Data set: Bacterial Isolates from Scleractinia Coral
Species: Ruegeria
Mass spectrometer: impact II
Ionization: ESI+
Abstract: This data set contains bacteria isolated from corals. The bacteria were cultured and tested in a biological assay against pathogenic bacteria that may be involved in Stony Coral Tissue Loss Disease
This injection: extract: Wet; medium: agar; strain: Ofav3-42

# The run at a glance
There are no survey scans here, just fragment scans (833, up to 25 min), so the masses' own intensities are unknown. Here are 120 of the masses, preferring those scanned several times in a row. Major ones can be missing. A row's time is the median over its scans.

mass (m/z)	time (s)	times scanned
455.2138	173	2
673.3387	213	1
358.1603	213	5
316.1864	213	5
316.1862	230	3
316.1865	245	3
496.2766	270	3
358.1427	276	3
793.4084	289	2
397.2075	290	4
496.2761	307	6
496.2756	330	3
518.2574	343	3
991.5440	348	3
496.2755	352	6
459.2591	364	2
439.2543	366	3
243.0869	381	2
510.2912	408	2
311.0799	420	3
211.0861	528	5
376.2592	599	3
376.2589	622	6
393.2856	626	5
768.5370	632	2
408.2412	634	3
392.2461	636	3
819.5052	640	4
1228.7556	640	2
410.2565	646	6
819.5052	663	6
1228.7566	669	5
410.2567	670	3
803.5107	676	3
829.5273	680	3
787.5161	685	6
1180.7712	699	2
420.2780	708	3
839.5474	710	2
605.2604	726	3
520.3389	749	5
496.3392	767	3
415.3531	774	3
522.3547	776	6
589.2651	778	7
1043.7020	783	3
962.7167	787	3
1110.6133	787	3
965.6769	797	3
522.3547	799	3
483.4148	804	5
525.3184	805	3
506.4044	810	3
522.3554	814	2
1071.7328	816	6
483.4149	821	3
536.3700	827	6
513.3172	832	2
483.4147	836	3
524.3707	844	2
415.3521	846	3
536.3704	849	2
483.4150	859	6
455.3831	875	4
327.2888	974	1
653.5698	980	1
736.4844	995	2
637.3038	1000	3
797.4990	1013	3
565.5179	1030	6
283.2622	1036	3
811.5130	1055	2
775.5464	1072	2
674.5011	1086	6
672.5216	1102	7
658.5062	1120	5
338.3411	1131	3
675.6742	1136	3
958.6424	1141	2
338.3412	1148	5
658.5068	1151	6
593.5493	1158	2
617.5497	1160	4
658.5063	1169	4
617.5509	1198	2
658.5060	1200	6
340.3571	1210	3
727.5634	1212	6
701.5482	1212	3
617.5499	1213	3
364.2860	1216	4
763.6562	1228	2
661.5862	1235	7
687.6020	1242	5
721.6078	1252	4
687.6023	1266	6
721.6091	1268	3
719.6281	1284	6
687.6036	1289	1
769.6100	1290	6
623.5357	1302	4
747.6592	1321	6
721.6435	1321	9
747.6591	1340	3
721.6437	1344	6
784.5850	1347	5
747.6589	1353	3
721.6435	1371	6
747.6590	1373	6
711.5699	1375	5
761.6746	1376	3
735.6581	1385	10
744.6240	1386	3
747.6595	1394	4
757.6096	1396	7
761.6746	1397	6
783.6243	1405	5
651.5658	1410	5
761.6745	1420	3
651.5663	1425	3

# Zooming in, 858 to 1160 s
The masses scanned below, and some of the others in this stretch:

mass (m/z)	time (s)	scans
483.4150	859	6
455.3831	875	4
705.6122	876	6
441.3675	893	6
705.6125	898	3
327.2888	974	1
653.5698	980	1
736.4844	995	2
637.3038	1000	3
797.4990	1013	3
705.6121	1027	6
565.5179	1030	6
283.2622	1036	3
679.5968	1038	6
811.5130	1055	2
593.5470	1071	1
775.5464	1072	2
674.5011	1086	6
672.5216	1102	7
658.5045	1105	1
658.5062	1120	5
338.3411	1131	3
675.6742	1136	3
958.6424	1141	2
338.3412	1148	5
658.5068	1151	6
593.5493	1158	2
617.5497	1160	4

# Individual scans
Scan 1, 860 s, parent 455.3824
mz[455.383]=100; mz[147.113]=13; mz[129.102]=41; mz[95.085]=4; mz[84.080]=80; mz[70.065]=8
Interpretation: Likely formula C26H50N2O4 ([M+H]+, ion C26H51N2O4+).
Fragment ions:
455.383 C26H51N2O4+ precursor
147.113 C6H15N2O2+
129.102 C6H13N2O+
95.085 C7H11+
84.080 C5H10N+
70.065 C4H8N+
Ranked candidates for C26H50N2O4 [M+H]+:
0.08 6-amino-2-[di(decanoyl)amino]hexanoic acid, CCCCCCCCCC(=O)N(C(=O)CCCCCCCCC)C(CCCCN)C(=O)O
0.07 6-amino-2-[[(Z)-11-nonoxyundec-8-enoyl]amino]hexanoic acid, CCCCCCCCCOCCC=CCCCCCCC(=O)NC(CCCCN)C(=O)O
0.03 CCCCCCCCCC(=O)CCCCCCCCCC(=O)NC(CCCCN)C(=O)O (in silico)
0.82 none of these

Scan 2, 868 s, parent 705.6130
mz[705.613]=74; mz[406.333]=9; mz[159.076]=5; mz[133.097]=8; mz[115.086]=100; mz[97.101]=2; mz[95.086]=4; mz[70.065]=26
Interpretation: Likely formula C43H80N2O5 ([M+H]+, ion C43H81N2O5+).
Fragment ions:
705.613 C43H81N2O5+ precursor
406.333 C25H44NO3+
159.076 C6H11N2O3+
133.097 C5H13N2O2+
115.086 C5H11N2O+
70.065 C4H8N+
Ranked candidates for C43H80N2O5 [M+H]+:
0.17 CCCCCCCCC=CCCCCCCCC(=O)OC(C=CCCCCCCCC)CCCCCCCCC(=O)NC(CCCN)C(=O)O
0.08 CCCCCCCCC=CCCCCCCCC(=O)OC(CCCCCCCC=CCCCCCCCC)CC(=O)NC(CCCN)C(=O)O (in silico)
0.04 CCCCCCC=CCC=CCCCCCCCCCC(=O)OC(CCCCCCCC)CCCCCCCC(=O)NC(CCCN)C(=O)O
0.71 none of these

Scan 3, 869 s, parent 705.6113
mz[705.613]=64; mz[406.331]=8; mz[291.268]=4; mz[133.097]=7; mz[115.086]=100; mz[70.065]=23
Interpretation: Likely formula C43H80N2O5 ([M+H]+, ion C43H81N2O5+).
Fragment ions:
705.613 C43H81N2O5+ precursor
406.331 C25H44NO3+
133.097 C5H13N2O2+
115.086 C5H11N2O+
70.065 C4H8N+
Ranked candidates for C43H80N2O5 [M+H]+:
0.17 CCCCCCCCC=CCCCCCCCC(=O)OC(C=CCCCCCCCC)CCCCCCCCC(=O)NC(CCCN)C(=O)O
0.08 CCCCCCCCC=CCCCCCCCC(=O)OC(CCCCCCCC=CCCCCCCCC)CC(=O)NC(CCCN)C(=O)O (in silico)
0.04 CCCCCCC=CCC=CCCCCCCCCCC(=O)OC(CCCCCCCC)CCCCCCCC(=O)NC(CCCN)C(=O)O
0.71 none of these

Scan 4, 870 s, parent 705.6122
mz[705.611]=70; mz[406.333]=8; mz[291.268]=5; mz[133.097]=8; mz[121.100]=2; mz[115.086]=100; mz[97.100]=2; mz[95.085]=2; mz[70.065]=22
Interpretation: Likely formula C43H80N2O5 ([M+H]+, ion C43H81N2O5+).
Fragment ions:
705.611 C43H81N2O5+ precursor
406.333 C25H44NO3+
291.268 C20H35O+
133.097 C5H13N2O2+
115.086 C5H11N2O+
70.065 C4H8N+
Ranked candidates for C43H80N2O5 [M+H]+:
0.17 CCCCCCCCC=CCCCCCCCC(=O)OC(C=CCCCCCCCC)CCCCCCCCC(=O)NC(CCCN)C(=O)O
0.08 CCCCCCCCC=CCCCCCCCC(=O)OC(CCCCCCCC=CCCCCCCCC)CC(=O)NC(CCCN)C(=O)O (in silico)
0.04 CCCCCCC=CCC=CCCCCCCCCCC(=O)OC(CCCCCCCC)CCCCCCCC(=O)NC(CCCN)C(=O)O
0.71 none of these

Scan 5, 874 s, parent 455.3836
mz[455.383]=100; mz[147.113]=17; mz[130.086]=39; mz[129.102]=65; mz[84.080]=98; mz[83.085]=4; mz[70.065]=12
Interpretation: Likely formula C26H50N2O4 ([M+H]+, ion C26H51N2O4+).
Fragment ions:
455.383 C26H51N2O4+ precursor
147.113 C6H15N2O2+
130.086 C6H12NO2+
129.102 C6H13N2O+
84.080 C5H10N+
70.065 C4H8N+
Ranked candidates for C26H50N2O4 [M+H]+:
0.08 6-amino-2-[di(decanoyl)amino]hexanoic acid, CCCCCCCCCC(=O)N(C(=O)CCCCCCCCC)C(CCCCN)C(=O)O
0.07 6-amino-2-[[(Z)-11-nonoxyundec-8-enoyl]amino]hexanoic acid, CCCCCCCCCOCCC=CCCCCCCC(=O)NC(CCCCN)C(=O)O
0.03 CCCCCCCCCC(=O)CCCCCCCCCC(=O)NC(CCCCN)C(=O)O (in silico)
0.82 none of these

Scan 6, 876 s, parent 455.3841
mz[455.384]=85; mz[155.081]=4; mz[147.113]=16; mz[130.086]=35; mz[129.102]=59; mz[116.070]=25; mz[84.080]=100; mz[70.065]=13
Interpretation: Best ion formula, uncertain: C26H51N2O4+.
Fragment ions:
455.384 C26H51N2O4+ precursor
155.081 C7H11N2O2+
147.113 C6H15N2O2+
130.086 C6H12NO2+
129.102 C6H13N2O+
116.070 C5H10NO2+
84.080 C5H10N+
70.065 C4H8N+

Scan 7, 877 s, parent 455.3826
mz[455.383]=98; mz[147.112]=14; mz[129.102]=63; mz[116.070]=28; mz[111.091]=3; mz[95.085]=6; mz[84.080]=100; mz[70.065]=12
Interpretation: Best ion formula, uncertain: C26H51N2O4+.
Fragment ions:
455.383 C26H51N2O4+ precursor
147.112 C6H15N2O2+
129.102 C6H13N2O+
116.070 C5H10NO2+
95.085 C7H11+
84.080 C5H10N+
70.065 C4H8N+

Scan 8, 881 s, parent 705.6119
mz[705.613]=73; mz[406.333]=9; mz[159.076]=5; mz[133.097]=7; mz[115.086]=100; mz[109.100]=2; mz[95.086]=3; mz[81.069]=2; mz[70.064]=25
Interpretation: Likely formula C43H80N2O5 ([M+H]+, ion C43H81N2O5+).
Fragment ions:
705.613 C43H81N2O5+ precursor
406.333 C25H44NO3+
159.076 C6H11N2O3+
133.097 C5H13N2O2+
115.086 C5H11N2O+
70.064 C4H8N+
Ranked candidates for C43H80N2O5 [M+H]+:
0.17 CCCCCCCCC=CCCCCCCCC(=O)OC(C=CCCCCCCCC)CCCCCCCCC(=O)NC(CCCN)C(=O)O
0.08 CCCCCCCCC=CCCCCCCCC(=O)OC(CCCCCCCC=CCCCCCCCC)CC(=O)NC(CCCN)C(=O)O (in silico)
0.04 CCCCCCC=CCC=CCCCCCCCCCC(=O)OC(CCCCCCCC)CCCCCCCC(=O)NC(CCCN)C(=O)O
0.71 none of these

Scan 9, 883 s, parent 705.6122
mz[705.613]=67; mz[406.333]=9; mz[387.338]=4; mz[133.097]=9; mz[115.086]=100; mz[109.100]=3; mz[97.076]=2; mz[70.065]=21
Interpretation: Likely formula C43H80N2O5 ([M+H]+, ion C43H81N2O5+).
Fragment ions:
705.613 C43H81N2O5+ precursor
406.333 C25H44NO3+
133.097 C5H13N2O2+
115.086 C5H11N2O+
70.065 C4H8N+
Ranked candidates for C43H80N2O5 [M+H]+:
0.17 CCCCCCCCC=CCCCCCCCC(=O)OC(C=CCCCCCCCC)CCCCCCCCC(=O)NC(CCCN)C(=O)O
0.08 CCCCCCCCC=CCCCCCCCC(=O)OC(CCCCCCCC=CCCCCCCCC)CC(=O)NC(CCCN)C(=O)O (in silico)
0.04 CCCCCCC=CCC=CCCCCCCCCCC(=O)OC(CCCCCCCC)CCCCCCCC(=O)NC(CCCN)C(=O)O
0.71 none of these

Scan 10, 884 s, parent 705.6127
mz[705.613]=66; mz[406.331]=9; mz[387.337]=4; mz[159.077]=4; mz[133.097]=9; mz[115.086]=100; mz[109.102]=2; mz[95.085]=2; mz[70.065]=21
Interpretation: Likely formula C43H80N2O5 ([M+H]+, ion C43H81N2O5+).
Fragment ions:
705.613 C43H81N2O5+ precursor
406.331 C25H44NO3+
159.077 C6H11N2O3+
133.097 C5H13N2O2+
115.086 C5H11N2O+
70.065 C4H8N+
Ranked candidates for C43H80N2O5 [M+H]+:
0.17 CCCCCCCCC=CCCCCCCCC(=O)OC(C=CCCCCCCCC)CCCCCCCCC(=O)NC(CCCN)C(=O)O
0.08 CCCCCCCCC=CCCCCCCCC(=O)OC(CCCCCCCC=CCCCCCCCC)CC(=O)NC(CCCN)C(=O)O (in silico)
0.04 CCCCCCC=CCC=CCCCCCCCCCC(=O)OC(CCCCCCCC)CCCCCCCC(=O)NC(CCCN)C(=O)O
0.71 none of these

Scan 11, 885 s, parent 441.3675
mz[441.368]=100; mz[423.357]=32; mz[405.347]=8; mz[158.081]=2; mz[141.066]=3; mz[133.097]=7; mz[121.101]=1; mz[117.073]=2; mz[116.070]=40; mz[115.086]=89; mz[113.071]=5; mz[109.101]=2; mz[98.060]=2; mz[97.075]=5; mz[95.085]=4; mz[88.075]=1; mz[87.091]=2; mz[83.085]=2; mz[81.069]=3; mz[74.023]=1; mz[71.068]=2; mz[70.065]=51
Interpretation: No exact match. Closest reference: FA 17:1 amide of ornithine ([M+H]+ 383.3268), shifted by +58.0419 (+C3H6O). Formula C25H48N2O4, [M+H]+. The link is tentative.
Fragment ions:
441.368 C25H49N2O4+ precursor
423.357 C25H47N2O3+ (loss of H2O)
405.347 C25H45N2O2+ (loss of 2 H2O)
133.097 C5H13N2O2+
121.101 C9H13+
116.070 C5H10NO2+
115.086 C5H11N2O+
109.101 C8H13+
98.060 C5H8NO+
97.075 C5H9N2+
95.085 C7H11+
87.091 C4H11N2+
83.085 C6H11+
81.069 C6H9+
70.065 C4H8N+

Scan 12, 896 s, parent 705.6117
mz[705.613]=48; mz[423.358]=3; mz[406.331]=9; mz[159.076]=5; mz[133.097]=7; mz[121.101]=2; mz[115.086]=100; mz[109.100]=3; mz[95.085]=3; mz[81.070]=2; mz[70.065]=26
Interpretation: Likely formula C43H80N2O5 ([M+H]+, ion C43H81N2O5+).
Fragment ions:
705.613 C43H81N2O5+ precursor
406.331 C25H44NO3+
159.076 C6H11N2O3+
133.097 C5H13N2O2+
115.086 C5H11N2O+
70.065 C4H8N+
Ranked candidates for C43H80N2O5 [M+H]+:
0.17 CCCCCCCCC=CCCCCCCCC(=O)OC(C=CCCCCCCCC)CCCCCCCCC(=O)NC(CCCN)C(=O)O
0.08 CCCCCCCCC=CCCCCCCCC(=O)OC(CCCCCCCC=CCCCCCCCC)CC(=O)NC(CCCN)C(=O)O (in silico)
0.04 CCCCCCC=CCC=CCCCCCCCCCC(=O)OC(CCCCCCCC)CCCCCCCC(=O)NC(CCCN)C(=O)O
0.71 none of these

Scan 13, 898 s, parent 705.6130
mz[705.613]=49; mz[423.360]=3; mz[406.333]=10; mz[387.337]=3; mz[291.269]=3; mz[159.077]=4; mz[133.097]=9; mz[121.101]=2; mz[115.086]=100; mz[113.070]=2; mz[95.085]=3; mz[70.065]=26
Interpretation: Likely formula C43H80N2O5 ([M+H]+, ion C43H81N2O5+).
Fragment ions:
705.613 C43H81N2O5+ precursor
406.333 C25H44NO3+
159.077 C6H11N2O3+
133.097 C5H13N2O2+
115.086 C5H11N2O+
70.065 C4H8N+
Ranked candidates for C43H80N2O5 [M+H]+:
0.17 CCCCCCCCC=CCCCCCCCC(=O)OC(C=CCCCCCCCC)CCCCCCCCC(=O)NC(CCCN)C(=O)O
0.08 CCCCCCCCC=CCCCCCCCC(=O)OC(CCCCCCCC=CCCCCCCCC)CC(=O)NC(CCCN)C(=O)O (in silico)
0.04 CCCCCCC=CCC=CCCCCCCCCCC(=O)OC(CCCCCCCC)CCCCCCCC(=O)NC(CCCN)C(=O)O
0.71 none of these

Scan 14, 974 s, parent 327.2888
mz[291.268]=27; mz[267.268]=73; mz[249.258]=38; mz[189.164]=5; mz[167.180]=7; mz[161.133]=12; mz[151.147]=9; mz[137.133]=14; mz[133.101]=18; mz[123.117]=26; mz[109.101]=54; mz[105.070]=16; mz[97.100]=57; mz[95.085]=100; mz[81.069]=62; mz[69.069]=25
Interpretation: The ion is C20H39O3+.
Fragment ions:
291.268 C20H35O+ (loss of 2 H2O)
267.268 C18H35O+ (loss of C2H4O2)
249.258 C18H33+ (loss of C2H6O3)
167.180 C12H23+ (loss of C8H16O3)
161.133 C12H17+
137.133 C10H17+ (loss of C10H22O3)
133.101 C10H13+
123.117 C9H15+
109.101 C8H13+
105.070 C8H9+
97.100 C7H13+
95.085 C7H11+
81.069 C6H9+
69.069 C5H9+

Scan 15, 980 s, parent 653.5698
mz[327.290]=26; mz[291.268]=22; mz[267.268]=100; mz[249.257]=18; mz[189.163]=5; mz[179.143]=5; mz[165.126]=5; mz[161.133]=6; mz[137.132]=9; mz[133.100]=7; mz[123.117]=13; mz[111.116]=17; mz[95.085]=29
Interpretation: Best ion formula, uncertain: C40H77O6+.
Fragment ions:
327.290 C20H39O3+
291.268 C20H35O+
267.268 C18H35O+
249.257 C18H33+
189.163 C14H21+
179.143 C12H19O+
165.126 C11H17O+
161.133 C12H17+
137.132 C10H17+
133.100 C10H13+
123.117 C9H15+
111.116 C8H15+
95.085 C7H11+

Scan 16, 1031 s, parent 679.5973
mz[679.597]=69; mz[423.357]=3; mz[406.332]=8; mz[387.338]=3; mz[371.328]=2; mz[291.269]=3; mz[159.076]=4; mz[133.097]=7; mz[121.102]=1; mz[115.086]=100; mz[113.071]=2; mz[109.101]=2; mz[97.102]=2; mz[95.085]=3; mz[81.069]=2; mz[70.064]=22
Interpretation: Likely formula C41H78N2O5 ([M+H]+, ion C41H79N2O5+). Class: Carboxylic acids and derivatives.
Fragment ions:
679.597 C41H79N2O5+ precursor
406.332 C25H44NO3+
133.097 C5H13N2O2+
115.086 C5H11N2O+
70.064 C4H8N+

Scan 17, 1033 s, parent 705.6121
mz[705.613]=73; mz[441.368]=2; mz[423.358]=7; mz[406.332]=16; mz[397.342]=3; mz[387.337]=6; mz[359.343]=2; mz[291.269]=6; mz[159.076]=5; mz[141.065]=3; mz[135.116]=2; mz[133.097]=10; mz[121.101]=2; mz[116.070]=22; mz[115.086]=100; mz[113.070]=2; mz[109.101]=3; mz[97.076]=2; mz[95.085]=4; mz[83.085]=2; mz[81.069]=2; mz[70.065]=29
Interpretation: Likely formula C43H80N2O5 ([M+H]+, ion C43H81N2O5+).
Fragment ions:
705.613 C43H81N2O5+ precursor
423.358 C25H47N2O3+
406.332 C25H44NO3+
387.337 C25H43N2O+
291.269 C20H35O+
159.076 C6H11N2O3+
133.097 C5H13N2O2+
116.070 C5H10NO2+
115.086 C5H11N2O+
70.065 C4H8N+
Ranked candidates for C43H80N2O5 [M+H]+:
0.17 CCCCCCCCC=CCCCCCCCC(=O)OC(C=CCCCCCCCC)CCCCCCCCC(=O)NC(CCCN)C(=O)O
0.08 CCCCCCCCC=CCCCCCCCC(=O)OC(CCCCCCCC=CCCCCCCCC)CC(=O)NC(CCCN)C(=O)O (in silico)
0.04 CCCCCCC=CCC=CCCCCCCCCCC(=O)OC(CCCCCCCC)CCCCCCCC(=O)NC(CCCN)C(=O)O
0.71 none of these

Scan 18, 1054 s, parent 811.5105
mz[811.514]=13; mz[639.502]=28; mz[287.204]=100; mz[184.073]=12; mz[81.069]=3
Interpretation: Best ion formula, uncertain: C44H76O11P+. Some main peaks are unassigned, so the spectrum may be mixed.

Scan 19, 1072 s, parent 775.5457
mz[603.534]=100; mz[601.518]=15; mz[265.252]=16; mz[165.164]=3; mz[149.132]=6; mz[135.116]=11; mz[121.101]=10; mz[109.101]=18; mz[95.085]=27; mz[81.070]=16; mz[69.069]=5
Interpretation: Likely formula C42H79O10P ([M+H]+, ion C42H80O10P+).
Fragment ions:
603.534 C39H71O4+ (loss of C3H9O6P)
601.518 C39H69O4+
265.252 C18H33O+
149.132 C11H17+
135.116 C10H15+
121.101 C9H13+
109.101 C8H13+
95.085 C7H11+
81.070 C6H9+
69.069 C5H9+

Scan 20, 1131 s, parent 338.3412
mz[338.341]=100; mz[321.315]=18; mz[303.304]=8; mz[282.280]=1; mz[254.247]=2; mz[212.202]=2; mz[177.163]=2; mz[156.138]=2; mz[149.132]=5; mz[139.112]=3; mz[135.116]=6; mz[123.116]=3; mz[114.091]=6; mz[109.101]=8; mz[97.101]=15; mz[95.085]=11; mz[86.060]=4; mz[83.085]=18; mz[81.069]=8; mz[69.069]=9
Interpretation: The ion is C22H44NO+. May be an in-source fragment.
Fragment ions:
338.341 C22H44NO+ precursor
321.315 C22H41O+ (loss of NH3)
303.304 C22H39+ (loss of H2O + NH3)
282.280 C18H36NO+ (loss of C4H8)
254.247 C16H32NO+ (loss of C6H12)
212.202 C13H26NO+ (loss of C9H18)
177.163 C13H21+
156.138 C9H18NO+ (loss of C13H26)
149.132 C11H17+
139.112 C9H15O+ (loss of C13H29N)
135.116 C10H15+
123.116 C9H15+
114.091 C6H12NO+
109.101 C8H13+
97.101 C7H13+
95.085 C7H11+
86.060 C4H8NO+
83.085 C6H11+
81.069 C6H9+
69.069 C5H9+

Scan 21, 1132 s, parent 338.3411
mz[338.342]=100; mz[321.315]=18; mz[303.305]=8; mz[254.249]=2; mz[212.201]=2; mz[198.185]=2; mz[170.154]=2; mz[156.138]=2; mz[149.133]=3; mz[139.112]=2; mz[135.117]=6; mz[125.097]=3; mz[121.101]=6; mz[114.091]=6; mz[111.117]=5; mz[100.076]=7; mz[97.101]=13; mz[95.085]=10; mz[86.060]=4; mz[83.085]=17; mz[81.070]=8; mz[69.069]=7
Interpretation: The ion is C22H44NO+. Class: Fatty Acyls. May be an in-source fragment.
Fragment ions:
338.342 C22H44NO+ precursor
321.315 C22H41O+ (loss of NH3)
303.305 C22H39+ (loss of H2O + NH3)
254.249 C16H32NO+ (loss of C6H12)
212.201 C13H26NO+ (loss of C9H18)
198.185 C12H24NO+ (loss of C10H20)
170.154 C10H20NO+ (loss of C12H24)
156.138 C9H18NO+ (loss of C13H26)
149.133 C11H17+
139.112 C9H15O+ (loss of C13H29N)
135.117 C10H15+
125.097 C8H13O+
121.101 C9H13+
114.091 C6H12NO+
111.117 C8H15+
100.076 C5H10NO+
97.101 C7H13+
95.085 C7H11+
86.060 C4H8NO+
83.085 C6H11+
81.070 C6H9+
69.069 C5H9+

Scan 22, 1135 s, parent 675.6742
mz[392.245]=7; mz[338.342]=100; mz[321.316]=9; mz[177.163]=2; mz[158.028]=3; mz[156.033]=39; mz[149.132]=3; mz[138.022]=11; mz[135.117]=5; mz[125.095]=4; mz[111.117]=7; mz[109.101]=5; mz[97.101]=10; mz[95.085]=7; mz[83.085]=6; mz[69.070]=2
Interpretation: The ion is C44H87N2O2+. Class: Fatty Acyls.
Fragment ions:
338.342 C22H44NO+
321.316 C22H41O+
135.117 C10H15+
111.117 C8H15+
109.101 C8H13+
97.101 C7H13+
95.085 C7H11+
83.085 C6H11+

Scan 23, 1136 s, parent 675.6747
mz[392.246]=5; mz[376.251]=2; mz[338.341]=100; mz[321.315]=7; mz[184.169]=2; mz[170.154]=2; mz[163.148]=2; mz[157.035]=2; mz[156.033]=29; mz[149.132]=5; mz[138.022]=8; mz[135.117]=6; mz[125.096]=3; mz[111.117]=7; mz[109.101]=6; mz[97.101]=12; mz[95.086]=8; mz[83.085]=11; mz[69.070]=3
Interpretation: The ion is C44H87N2O2+.
Fragment ions:
338.341 C22H44NO+
321.315 C22H41O+
149.132 C11H17+
135.117 C10H15+
111.117 C8H15+
109.101 C8H13+
97.101 C7H13+
95.086 C7H11+
83.085 C6H11+

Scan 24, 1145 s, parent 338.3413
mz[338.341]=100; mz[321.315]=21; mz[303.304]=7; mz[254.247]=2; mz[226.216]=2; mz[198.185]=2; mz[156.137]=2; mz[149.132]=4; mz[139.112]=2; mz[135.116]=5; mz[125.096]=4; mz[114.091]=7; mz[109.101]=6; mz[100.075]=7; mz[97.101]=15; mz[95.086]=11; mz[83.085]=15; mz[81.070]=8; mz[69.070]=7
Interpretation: [M+H]+ of C22H43NO. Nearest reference: FA 22:1 amide; the fit is partial.
Fragment ions:
338.341 C22H44NO+ precursor
321.315 C22H41O+ (loss of NH3)
303.304 C22H39+ (loss of H2O + NH3)
149.132 C11H17+
135.116 C10H15+
114.091 C6H12NO+
109.101 C8H13+
100.075 C5H10NO+
97.101 C7H13+
95.086 C7H11+
83.085 C6H11+
81.070 C6H9+
69.070 C5H9+

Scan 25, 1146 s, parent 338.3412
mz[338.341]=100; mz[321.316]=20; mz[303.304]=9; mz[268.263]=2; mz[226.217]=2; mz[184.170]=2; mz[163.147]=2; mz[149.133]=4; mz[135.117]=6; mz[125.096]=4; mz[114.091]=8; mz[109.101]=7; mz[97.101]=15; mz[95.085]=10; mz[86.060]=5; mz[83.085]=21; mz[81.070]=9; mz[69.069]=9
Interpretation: Tentative: FA 22:1 amide (C22H43NO, [M+H]+).
Fragment ions:
338.341 C22H44NO+ precursor
321.316 C22H41O+ (loss of NH3)
303.304 C22H39+ (loss of H2O + NH3)
149.133 C11H17+
135.117 C10H15+
114.091 C6H12NO+
109.101 C8H13+
97.101 C7H13+
95.085 C7H11+
83.085 C6H11+
81.070 C6H9+
69.069 C5H9+

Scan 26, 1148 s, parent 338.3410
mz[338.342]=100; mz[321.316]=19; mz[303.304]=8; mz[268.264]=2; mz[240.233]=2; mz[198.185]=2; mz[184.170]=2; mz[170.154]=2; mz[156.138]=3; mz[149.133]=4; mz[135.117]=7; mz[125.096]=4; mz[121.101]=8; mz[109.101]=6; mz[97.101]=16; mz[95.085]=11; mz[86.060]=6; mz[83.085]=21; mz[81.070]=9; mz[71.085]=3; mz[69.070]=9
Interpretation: [M+H]+ of C22H43NO. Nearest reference: FA 22:1 amide; the fit is partial.
Fragment ions:
338.342 C22H44NO+ precursor
321.316 C22H41O+ (loss of NH3)
303.304 C22H39+ (loss of H2O + NH3)
149.133 C11H17+
135.117 C10H15+
121.101 C9H13+
109.101 C8H13+
97.101 C7H13+
95.085 C7H11+
83.085 C6H11+
81.070 C6H9+
71.085 C5H11+
69.070 C5H9+

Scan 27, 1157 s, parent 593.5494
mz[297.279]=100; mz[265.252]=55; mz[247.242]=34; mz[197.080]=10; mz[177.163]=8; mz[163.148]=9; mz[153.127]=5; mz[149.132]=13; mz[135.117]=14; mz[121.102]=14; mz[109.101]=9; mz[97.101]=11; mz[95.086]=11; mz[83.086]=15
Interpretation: The ion is C38H73O4+.
Fragment ions:
297.279 C19H37O2+
265.252 C18H33O+
247.242 C18H31+
177.163 C13H21+
163.148 C12H19+
153.127 C10H17O+
149.132 C11H17+
135.117 C10H15+
121.102 C9H13+
109.101 C8H13+
97.101 C7H13+
95.086 C7H11+
83.086 C6H11+

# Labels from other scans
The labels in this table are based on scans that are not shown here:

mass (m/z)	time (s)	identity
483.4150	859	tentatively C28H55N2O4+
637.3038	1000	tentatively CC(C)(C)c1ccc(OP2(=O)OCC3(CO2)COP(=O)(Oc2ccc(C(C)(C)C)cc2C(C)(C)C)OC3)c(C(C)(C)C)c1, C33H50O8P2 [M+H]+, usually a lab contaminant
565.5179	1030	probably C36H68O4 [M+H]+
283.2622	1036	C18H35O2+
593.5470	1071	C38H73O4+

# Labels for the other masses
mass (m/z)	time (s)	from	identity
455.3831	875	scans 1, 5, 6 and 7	probably C26H50N2O4 [M+H]+
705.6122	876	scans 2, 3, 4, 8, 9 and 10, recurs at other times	probably C43H80N2O5 [M+H]+ (perhaps background, or a peak's tail)
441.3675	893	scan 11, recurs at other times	probably C25H48N2O4 [M+H]+ (perhaps background, or a peak's tail)
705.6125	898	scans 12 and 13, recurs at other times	probably C43H80N2O5 [M+H]+ (perhaps background, or a peak's tail)
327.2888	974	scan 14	C20H39O3+
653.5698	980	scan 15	tentatively C40H77O6+
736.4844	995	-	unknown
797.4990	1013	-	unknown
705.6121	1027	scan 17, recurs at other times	probably C43H80N2O5 [M+H]+ (perhaps background, or a peak's tail)
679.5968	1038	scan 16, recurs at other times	probably C41H78N2O5 [M+H]+ (perhaps background, or a peak's tail)
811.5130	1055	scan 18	tentatively C44H76O11P+ (the spectrum may be mixed)
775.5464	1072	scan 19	probably C42H79O10P [M+H]+
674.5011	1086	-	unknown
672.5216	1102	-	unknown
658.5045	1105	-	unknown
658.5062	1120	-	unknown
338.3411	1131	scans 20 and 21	C22H44NO+
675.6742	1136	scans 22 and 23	C44H87N2O2+
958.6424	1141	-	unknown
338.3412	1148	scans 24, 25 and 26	tentatively FA 22:1 amide or an isomer, C22H43NO [M+H]+, usually a lab contaminant
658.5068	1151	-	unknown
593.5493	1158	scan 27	C38H73O4+
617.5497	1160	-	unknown